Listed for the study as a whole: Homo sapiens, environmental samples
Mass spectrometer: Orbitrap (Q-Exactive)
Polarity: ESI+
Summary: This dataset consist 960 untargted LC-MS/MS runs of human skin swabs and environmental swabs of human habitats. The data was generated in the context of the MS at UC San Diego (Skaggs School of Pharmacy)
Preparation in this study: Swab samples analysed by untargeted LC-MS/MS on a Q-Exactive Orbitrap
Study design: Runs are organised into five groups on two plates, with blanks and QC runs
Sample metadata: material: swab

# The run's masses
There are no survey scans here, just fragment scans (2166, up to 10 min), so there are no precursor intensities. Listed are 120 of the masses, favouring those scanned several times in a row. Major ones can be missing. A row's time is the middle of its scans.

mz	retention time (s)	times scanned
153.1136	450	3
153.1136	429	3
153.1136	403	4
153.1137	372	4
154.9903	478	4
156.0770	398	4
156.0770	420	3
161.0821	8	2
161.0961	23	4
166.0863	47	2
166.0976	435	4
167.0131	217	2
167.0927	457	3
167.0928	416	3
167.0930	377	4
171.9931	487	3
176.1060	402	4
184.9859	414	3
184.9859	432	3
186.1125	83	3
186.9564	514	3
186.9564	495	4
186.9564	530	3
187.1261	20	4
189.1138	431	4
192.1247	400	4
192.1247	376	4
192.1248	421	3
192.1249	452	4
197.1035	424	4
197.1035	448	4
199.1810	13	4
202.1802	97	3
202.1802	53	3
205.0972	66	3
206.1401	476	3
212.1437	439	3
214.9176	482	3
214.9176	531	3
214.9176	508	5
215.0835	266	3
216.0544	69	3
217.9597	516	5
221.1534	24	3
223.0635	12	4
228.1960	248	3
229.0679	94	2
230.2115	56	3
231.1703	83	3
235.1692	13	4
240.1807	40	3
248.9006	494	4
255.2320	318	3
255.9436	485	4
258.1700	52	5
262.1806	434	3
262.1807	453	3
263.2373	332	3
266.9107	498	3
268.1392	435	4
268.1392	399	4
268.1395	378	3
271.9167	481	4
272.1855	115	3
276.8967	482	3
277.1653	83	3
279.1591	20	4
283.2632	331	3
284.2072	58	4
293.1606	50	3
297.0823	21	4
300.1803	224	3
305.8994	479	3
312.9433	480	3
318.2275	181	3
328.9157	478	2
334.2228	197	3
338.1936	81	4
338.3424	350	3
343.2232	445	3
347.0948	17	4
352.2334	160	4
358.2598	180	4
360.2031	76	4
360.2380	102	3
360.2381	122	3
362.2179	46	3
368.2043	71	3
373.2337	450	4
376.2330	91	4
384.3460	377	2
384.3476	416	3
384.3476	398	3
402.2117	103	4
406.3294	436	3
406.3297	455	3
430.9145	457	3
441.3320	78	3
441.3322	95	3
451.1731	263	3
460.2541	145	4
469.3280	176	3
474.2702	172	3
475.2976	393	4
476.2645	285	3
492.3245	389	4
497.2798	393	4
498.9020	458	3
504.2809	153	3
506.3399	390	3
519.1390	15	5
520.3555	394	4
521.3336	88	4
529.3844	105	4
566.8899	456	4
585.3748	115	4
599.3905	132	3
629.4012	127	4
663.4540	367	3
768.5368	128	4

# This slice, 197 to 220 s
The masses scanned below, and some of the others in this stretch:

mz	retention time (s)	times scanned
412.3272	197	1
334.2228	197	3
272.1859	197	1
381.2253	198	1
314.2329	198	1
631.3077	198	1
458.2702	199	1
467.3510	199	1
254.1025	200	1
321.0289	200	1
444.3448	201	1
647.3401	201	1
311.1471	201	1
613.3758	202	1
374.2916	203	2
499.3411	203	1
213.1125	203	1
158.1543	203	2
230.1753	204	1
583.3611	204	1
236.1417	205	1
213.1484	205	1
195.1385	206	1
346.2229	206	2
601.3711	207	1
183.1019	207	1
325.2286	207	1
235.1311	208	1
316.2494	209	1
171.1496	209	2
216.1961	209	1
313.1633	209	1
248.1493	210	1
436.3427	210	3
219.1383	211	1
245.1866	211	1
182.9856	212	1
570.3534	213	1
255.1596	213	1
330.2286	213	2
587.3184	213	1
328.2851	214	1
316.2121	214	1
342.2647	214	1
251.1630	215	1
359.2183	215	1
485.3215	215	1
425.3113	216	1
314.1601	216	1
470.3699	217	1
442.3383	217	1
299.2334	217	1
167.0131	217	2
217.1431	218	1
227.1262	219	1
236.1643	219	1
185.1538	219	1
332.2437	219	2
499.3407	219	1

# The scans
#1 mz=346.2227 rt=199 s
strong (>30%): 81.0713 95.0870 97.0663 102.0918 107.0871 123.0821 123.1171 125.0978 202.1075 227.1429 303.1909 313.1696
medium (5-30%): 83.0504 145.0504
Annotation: Best ion formula, uncertain: C17H32NO6+.

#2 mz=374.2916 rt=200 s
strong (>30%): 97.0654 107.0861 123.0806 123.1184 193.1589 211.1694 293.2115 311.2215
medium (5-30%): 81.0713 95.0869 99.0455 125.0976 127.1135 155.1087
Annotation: Best ion formula, uncertain: C20H40NO5+. This scan alone may not settle the call.
Assigned peaks:
  311.2215: C18H31O4+
  293.2115: C18H29O3+
  211.1694: C13H23O2+
  193.1589: C13H21O+
  123.0806: C8H11O+
  107.0861: C8H11+
  97.0654: C6H9O+

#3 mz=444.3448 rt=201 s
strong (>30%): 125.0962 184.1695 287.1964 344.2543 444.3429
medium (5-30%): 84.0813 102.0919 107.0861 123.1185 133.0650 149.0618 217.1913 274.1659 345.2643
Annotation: Fragments with one fitting formula: 125.0962 C8H13O+, 107.0861 C8H11+, 102.0919 C5H12NO+, 84.0813 C5H10N+. Commonly read as 84.0813 (lysine or pipecolate immonium), though other structures fit. Formula: undetermined. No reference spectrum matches.

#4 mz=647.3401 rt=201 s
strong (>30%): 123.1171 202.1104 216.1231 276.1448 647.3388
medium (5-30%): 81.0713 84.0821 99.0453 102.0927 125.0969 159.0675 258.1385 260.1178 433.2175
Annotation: Fragments with one fitting formula: 125.0969 C8H13O+. Formula: undetermined. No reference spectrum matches.

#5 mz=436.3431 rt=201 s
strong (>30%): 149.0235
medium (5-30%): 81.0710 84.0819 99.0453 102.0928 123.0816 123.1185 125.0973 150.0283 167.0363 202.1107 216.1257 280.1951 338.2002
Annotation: Best ion formula, uncertain: C26H46NO4+.

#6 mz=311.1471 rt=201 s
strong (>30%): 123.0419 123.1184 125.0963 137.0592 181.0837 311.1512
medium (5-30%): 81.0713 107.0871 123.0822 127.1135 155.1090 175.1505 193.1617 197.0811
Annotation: Best ion formula, uncertain: C14H24NaO6+.
Assigned peaks:
  197.0811: C10H13O4+
  181.0837: C8H14NaO3+
  137.0592: C8H9O2+
  125.0963: C8H13O+
  123.0419: C5H8NaO2+

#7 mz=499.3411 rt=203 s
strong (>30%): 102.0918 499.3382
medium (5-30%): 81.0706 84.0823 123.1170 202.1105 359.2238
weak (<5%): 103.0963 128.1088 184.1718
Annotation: Fragments with one fitting formula: 102.0918 C5H12NO+, 81.0706 C6H9+. Formula: undetermined. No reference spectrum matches.

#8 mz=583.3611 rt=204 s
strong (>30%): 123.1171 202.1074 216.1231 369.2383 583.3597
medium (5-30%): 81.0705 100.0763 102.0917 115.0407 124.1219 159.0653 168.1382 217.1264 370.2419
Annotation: Fragments with one fitting formula: 102.0917 C5H12NO+, 100.0763 C5H10NO+, 81.0705 C6H9+. Formula: undetermined. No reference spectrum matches.

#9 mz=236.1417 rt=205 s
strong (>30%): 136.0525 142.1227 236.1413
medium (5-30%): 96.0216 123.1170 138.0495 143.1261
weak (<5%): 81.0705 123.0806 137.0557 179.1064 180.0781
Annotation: Fragments with one fitting formula: 142.1227 C8H16NO+. Formula: undetermined. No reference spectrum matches.

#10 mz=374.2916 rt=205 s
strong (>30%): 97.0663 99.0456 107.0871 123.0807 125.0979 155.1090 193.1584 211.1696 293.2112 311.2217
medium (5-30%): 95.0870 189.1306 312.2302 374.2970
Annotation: Best ion formula, uncertain: C20H40NO5+. This scan alone may not settle the call.

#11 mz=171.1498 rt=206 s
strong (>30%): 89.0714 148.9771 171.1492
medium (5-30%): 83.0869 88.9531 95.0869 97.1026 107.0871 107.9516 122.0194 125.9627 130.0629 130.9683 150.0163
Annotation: Best ion formula, uncertain: C9H19N2O+. This scan alone may not settle the call.

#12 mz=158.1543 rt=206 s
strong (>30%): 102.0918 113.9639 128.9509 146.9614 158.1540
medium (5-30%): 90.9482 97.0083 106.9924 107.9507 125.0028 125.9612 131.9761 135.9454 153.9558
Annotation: Best ion formula, uncertain: C9H20NO+. Much of the strong signal is not assigned to this ion.

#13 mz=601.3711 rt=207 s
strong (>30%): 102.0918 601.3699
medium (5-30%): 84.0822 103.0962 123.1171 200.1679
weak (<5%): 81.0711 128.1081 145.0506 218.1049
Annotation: Fragments with one fitting formula: 102.0918 C5H12NO+. Formula: undetermined. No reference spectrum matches.

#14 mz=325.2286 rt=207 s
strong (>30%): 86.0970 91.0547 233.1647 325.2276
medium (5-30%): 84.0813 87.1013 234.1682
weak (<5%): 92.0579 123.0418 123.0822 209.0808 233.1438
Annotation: [M]+ of C21H29N2O, probably Denatonium, CC[N+](CC)(CC(=O)Nc1c(C)cccc1C)Cc1ccccc1.
Assigned peaks:
  325.2276: precursor
  233.1647: C14H21N2O+ loss of C7H8
  91.0547: C7H7+ benzyl/tropylium
  86.0970: C5H12N+
  84.0813: C5H10N+
Possible structures for C21H29N2O [M]+ (probability):
  Denatonium, CC[N+](CC)(CC(=O)Nc1c(C)cccc1C)Cc1ccccc1 (0.90)
  none of these (0.10)

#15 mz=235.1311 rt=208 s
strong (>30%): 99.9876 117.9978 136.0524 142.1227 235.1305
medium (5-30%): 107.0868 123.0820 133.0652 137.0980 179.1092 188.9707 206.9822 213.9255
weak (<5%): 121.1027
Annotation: The ion is C12H20NaO3+. This ion alone may not settle the call. Much of the strong signal is not assigned to this ion.

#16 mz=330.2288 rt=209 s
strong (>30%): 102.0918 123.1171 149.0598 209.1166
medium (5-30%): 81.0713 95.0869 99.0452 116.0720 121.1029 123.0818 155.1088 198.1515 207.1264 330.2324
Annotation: The ion is C17H32NO5+. This scan alone may not settle the call.
Assigned peaks:
  149.0598: C9H9O2+
  99.0452: C5H7O2+

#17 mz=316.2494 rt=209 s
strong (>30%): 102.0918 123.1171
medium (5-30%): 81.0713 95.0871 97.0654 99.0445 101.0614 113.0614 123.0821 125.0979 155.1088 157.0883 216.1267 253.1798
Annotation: Best ion formula, uncertain: C17H34NO4+.
Assigned peaks:
  253.1798: C15H25O3+
  99.0445: C5H7O2+
  97.0654: C6H9O+

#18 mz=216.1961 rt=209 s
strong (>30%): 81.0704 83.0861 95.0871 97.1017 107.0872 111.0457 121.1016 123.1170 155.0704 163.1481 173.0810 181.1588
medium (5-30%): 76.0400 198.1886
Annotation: The ion is C12H26NO2+. This scan alone may not settle the call.

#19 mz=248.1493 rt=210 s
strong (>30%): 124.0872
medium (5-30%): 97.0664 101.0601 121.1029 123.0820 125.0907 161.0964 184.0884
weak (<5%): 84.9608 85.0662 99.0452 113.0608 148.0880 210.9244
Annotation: Best ion formula, uncertain: C11H22NO5+. This ion alone may not settle the call.

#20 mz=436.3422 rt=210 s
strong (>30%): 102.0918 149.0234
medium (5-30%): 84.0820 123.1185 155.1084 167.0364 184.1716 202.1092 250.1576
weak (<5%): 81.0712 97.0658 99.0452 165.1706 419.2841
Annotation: The ion is C26H46NO4+. Class: Benzene and substituted derivatives. This scan alone may not settle the call.
Assigned peaks:
  149.0234: C8H5O3+
  99.0452: C5H7O2+
  97.0658: C6H9O+

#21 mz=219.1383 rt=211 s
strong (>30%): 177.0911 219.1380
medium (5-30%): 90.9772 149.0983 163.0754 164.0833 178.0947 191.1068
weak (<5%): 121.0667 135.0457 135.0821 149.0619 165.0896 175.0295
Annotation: C14H19O2+; most likely C14H18O2 as [M+H]+. No structure assigned.
Assigned peaks:
  219.1380: precursor
  191.1068: C12H15O2+ loss of C2H4
  177.0911: C11H13O2+ loss of C3H6
  164.0833: C10H12O2+•
  163.0754: C10H11O2+ loss of C4H8
Possible structures for C14H18O2 [M+H]+ (probability):
  2,2,7,7-tetramethyl-3,6-dihydrofuro[3,2-g][1]benzofuran, CC1(C)Cc2ccc3c(c2O1)OC(C)(C)C3 (0.22)
  2,2-dimethyl-7-(2-methylprop-2-enoxy)-3H-1-benzofuran, C=C(C)COc1cccc2c1OC(C)(C)C2 (0.16)
  3,8-dimethyl-2,3,4,7,8,9-hexahydropyrano[2,3-g]chromene, CC1COc2cc3c(cc2C1)OCC(C)C3 (0.06)
  none of these (0.56)

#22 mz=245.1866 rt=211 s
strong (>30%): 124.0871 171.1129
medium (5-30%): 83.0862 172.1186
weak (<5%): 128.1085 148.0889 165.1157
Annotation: Fragments with one fitting formula: 171.1129 C8H15N2O2+, 83.0862 C6H11+. Formula: undetermined. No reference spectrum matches.

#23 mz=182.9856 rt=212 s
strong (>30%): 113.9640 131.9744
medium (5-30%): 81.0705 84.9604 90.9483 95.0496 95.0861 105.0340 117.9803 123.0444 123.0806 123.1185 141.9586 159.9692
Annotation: Likely iron adduct ion: FeC5H7N2O2+. This scan alone may not settle the call.

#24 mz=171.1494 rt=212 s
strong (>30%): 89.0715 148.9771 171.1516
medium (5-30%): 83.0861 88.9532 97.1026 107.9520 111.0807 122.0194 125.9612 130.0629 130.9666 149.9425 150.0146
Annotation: Fragments with one fitting formula: 111.0807 C7H11O+, 89.0715 C3H9N2O+, 83.0861 C6H11+. Formula: undetermined. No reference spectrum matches.

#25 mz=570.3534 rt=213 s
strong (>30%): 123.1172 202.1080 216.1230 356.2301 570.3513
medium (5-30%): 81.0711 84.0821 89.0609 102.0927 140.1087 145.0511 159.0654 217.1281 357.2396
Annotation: Fragments with one fitting formula: 159.0654 C7H11O4+, 145.0511 C7H5N4+. Formula: undetermined. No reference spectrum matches.

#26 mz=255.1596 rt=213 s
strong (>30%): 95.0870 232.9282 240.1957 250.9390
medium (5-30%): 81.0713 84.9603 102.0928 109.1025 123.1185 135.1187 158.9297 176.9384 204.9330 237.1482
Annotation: The ion is C14H23O4+. This scan alone may not settle the call. Much of the strong signal is not assigned to this ion.

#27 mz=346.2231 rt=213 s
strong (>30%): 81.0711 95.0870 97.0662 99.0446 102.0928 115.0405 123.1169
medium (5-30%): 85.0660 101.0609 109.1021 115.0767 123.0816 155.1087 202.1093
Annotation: Fragments with one fitting formula: 99.0446 C5H7O2+. Formula: undetermined. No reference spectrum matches.

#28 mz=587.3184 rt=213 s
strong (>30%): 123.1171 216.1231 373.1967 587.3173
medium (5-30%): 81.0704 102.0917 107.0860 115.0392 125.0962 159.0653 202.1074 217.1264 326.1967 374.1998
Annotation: Fragments with one fitting formula: 125.0962 C8H13O+, 115.0392 C5H7O3+, 107.0860 C8H11+, 102.0917 C5H12NO+, 81.0704 C6H9+. Formula: undetermined. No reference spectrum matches.

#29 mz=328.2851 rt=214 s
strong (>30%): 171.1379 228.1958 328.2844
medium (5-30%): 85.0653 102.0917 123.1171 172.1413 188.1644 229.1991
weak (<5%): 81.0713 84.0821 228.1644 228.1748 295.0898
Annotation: C19H38NO3+; most likely C19H37NO3 as [M+H]+. No structure assigned.
Assigned peaks:
  328.2844: precursor
  228.1958: C13H26NO2+
  188.1644: C10H22NO2+
  171.1379: C10H19O2+
  102.0917: C5H12NO+
  85.0653: C5H9O+

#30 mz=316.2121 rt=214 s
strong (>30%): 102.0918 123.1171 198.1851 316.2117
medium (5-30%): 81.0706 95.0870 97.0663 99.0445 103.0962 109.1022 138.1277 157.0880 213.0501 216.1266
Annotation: C16H30NO5+; most likely C16H29NO5 as [M+H]+. No structure assigned.
Assigned peaks:
  316.2117: precursor
  198.1851: C12H24NO+
  138.1277: C9H16N+
  109.1022: C8H13+
  102.0918: C5H12NO+
  99.0445: C5H7O2+
  81.0706: C6H9+
Possible structures for C16H29NO5 [M+H]+ (probability):
  COC(=O)CCC(=O)OCCN1C(C)(C)CC(O)CC1(C)C (0.20)
  none of these (0.80)

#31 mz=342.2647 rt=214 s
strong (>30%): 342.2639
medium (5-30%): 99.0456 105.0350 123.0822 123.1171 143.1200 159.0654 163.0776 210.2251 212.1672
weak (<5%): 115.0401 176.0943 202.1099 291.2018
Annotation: Best ion formula, uncertain: C19H36NO4+. This scan alone may not settle the call.

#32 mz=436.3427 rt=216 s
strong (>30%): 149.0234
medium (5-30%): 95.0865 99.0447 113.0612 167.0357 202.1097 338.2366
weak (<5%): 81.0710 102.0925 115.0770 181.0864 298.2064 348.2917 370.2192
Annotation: The ion is C26H46NO4+. This scan alone may not settle the call.
Assigned peaks:
  149.0234: C8H5O3+
  99.0447: C5H7O2+
  95.0865: C7H11+
  81.0710: C6H9+
Possible structures for C26H42O4 [M+NH4]+ (probability):
  Dinonyl phthalate, CCCCCCCCCOC(=O)c1ccccc1C(=O)OCCCCCCCCC (0.22)
  2-octadecoxycarbonylbenzoic acid, CCCCCCCCCCCCCCCCCCOC(=O)c1ccccc1C(=O)O (0.06)
  Octyl decyl phthalate, CCCCCCCCCCOC(=O)c1ccccc1C(=O)OCCCCCCCC (0.04)
  none of these (0.68)

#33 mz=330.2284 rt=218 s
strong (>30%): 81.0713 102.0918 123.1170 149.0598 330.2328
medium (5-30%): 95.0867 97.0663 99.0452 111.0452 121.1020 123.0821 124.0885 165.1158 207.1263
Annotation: Best ion formula, uncertain: C17H32NO5+. This scan alone may not settle the call.
Assigned peaks:
  165.1158: C10H15NO+•
  149.0598: C9H9O2+
  121.1020: C9H13+
  111.0452: C6H7O2+
  99.0452: C5H7O2+
  95.0867: C7H11+

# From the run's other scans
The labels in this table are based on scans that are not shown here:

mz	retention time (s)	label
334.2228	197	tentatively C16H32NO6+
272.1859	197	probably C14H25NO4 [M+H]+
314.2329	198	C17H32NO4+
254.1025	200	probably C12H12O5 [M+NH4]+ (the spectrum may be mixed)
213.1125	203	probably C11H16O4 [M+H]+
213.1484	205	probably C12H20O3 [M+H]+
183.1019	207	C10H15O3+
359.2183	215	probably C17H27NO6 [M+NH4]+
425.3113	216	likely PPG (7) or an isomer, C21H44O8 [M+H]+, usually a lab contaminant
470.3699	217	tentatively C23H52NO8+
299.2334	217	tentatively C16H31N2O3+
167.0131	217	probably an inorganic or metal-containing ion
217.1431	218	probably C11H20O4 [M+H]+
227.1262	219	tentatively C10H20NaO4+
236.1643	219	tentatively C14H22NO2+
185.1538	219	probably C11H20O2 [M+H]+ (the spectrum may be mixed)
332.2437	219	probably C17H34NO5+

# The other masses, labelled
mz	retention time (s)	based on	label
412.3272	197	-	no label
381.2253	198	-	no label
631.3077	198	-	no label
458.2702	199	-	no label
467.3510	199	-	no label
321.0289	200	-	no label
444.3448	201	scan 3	no label
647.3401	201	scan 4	no label
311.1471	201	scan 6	tentatively C14H24NaO6+
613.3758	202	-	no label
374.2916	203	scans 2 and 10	tentatively C20H40NO5+
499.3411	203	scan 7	no label
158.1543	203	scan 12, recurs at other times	tentatively C9H20NO+ (the spectrum may be mixed) (perhaps background, or a peak's tail)
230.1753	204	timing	probably [M+NH4]+ of the molecule that gives 213.1484 (C12H20O3)
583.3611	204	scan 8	no label
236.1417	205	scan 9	no label
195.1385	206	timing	probably [M+H-H2O]+ of the molecule that gives 213.1484 (C12H20O3)
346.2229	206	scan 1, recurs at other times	tentatively C17H32NO6+ (perhaps background, or a peak's tail)
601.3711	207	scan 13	no label
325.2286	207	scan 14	likely Denatonium, C21H29N2O [M]+, usually a lab contaminant
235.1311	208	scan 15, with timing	probably [M+Na]+ of the molecule that gives 213.1484 (C12H20O3)
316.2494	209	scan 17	tentatively C17H34NO4+
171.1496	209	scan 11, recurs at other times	tentatively C9H19N2O+ (perhaps background, or a peak's tail)
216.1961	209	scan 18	probably C12H26NO2+
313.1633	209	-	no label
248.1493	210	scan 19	tentatively C11H22NO5+
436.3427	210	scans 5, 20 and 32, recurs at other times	tentatively C26H46NO4+ (perhaps background, or a peak's tail)
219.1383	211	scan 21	probably C14H18O2 [M+H]+
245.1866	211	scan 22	no label
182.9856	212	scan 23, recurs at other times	probably an iron adduct ion (perhaps background, or a peak's tail)
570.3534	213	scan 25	no label
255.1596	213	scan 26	probably C14H23O4+ (the spectrum may be mixed)
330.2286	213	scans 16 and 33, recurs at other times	probably C17H32NO5+ (perhaps background, or a peak's tail)
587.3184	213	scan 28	no label
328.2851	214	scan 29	probably C19H37NO3 [M+H]+
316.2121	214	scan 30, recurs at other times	probably C16H29NO5 [M+H]+ (perhaps background, or a peak's tail)
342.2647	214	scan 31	tentatively C19H36NO4+
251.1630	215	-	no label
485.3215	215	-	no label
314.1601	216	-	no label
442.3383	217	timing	probably [M+NH4]+ of the molecule that gives 425.3113 (likely PPG (7) or an isomer), usually a lab contaminant
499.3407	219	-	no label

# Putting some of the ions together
- At 205 s, 4 masses probably come from one molecule, C12H20O3: 213.1484 [M+H]+, 235.1311 [M+Na]+, 230.1753 [M+NH4]+ and 195.1385 [M+H-H2O]+.
- At 216 s, 2 masses probably come from one molecule, likely PPG (7) or an isomer (C21H44O8), usually a lab contaminant: 425.3113 [M+H]+ and 442.3383 [M+NH4]+.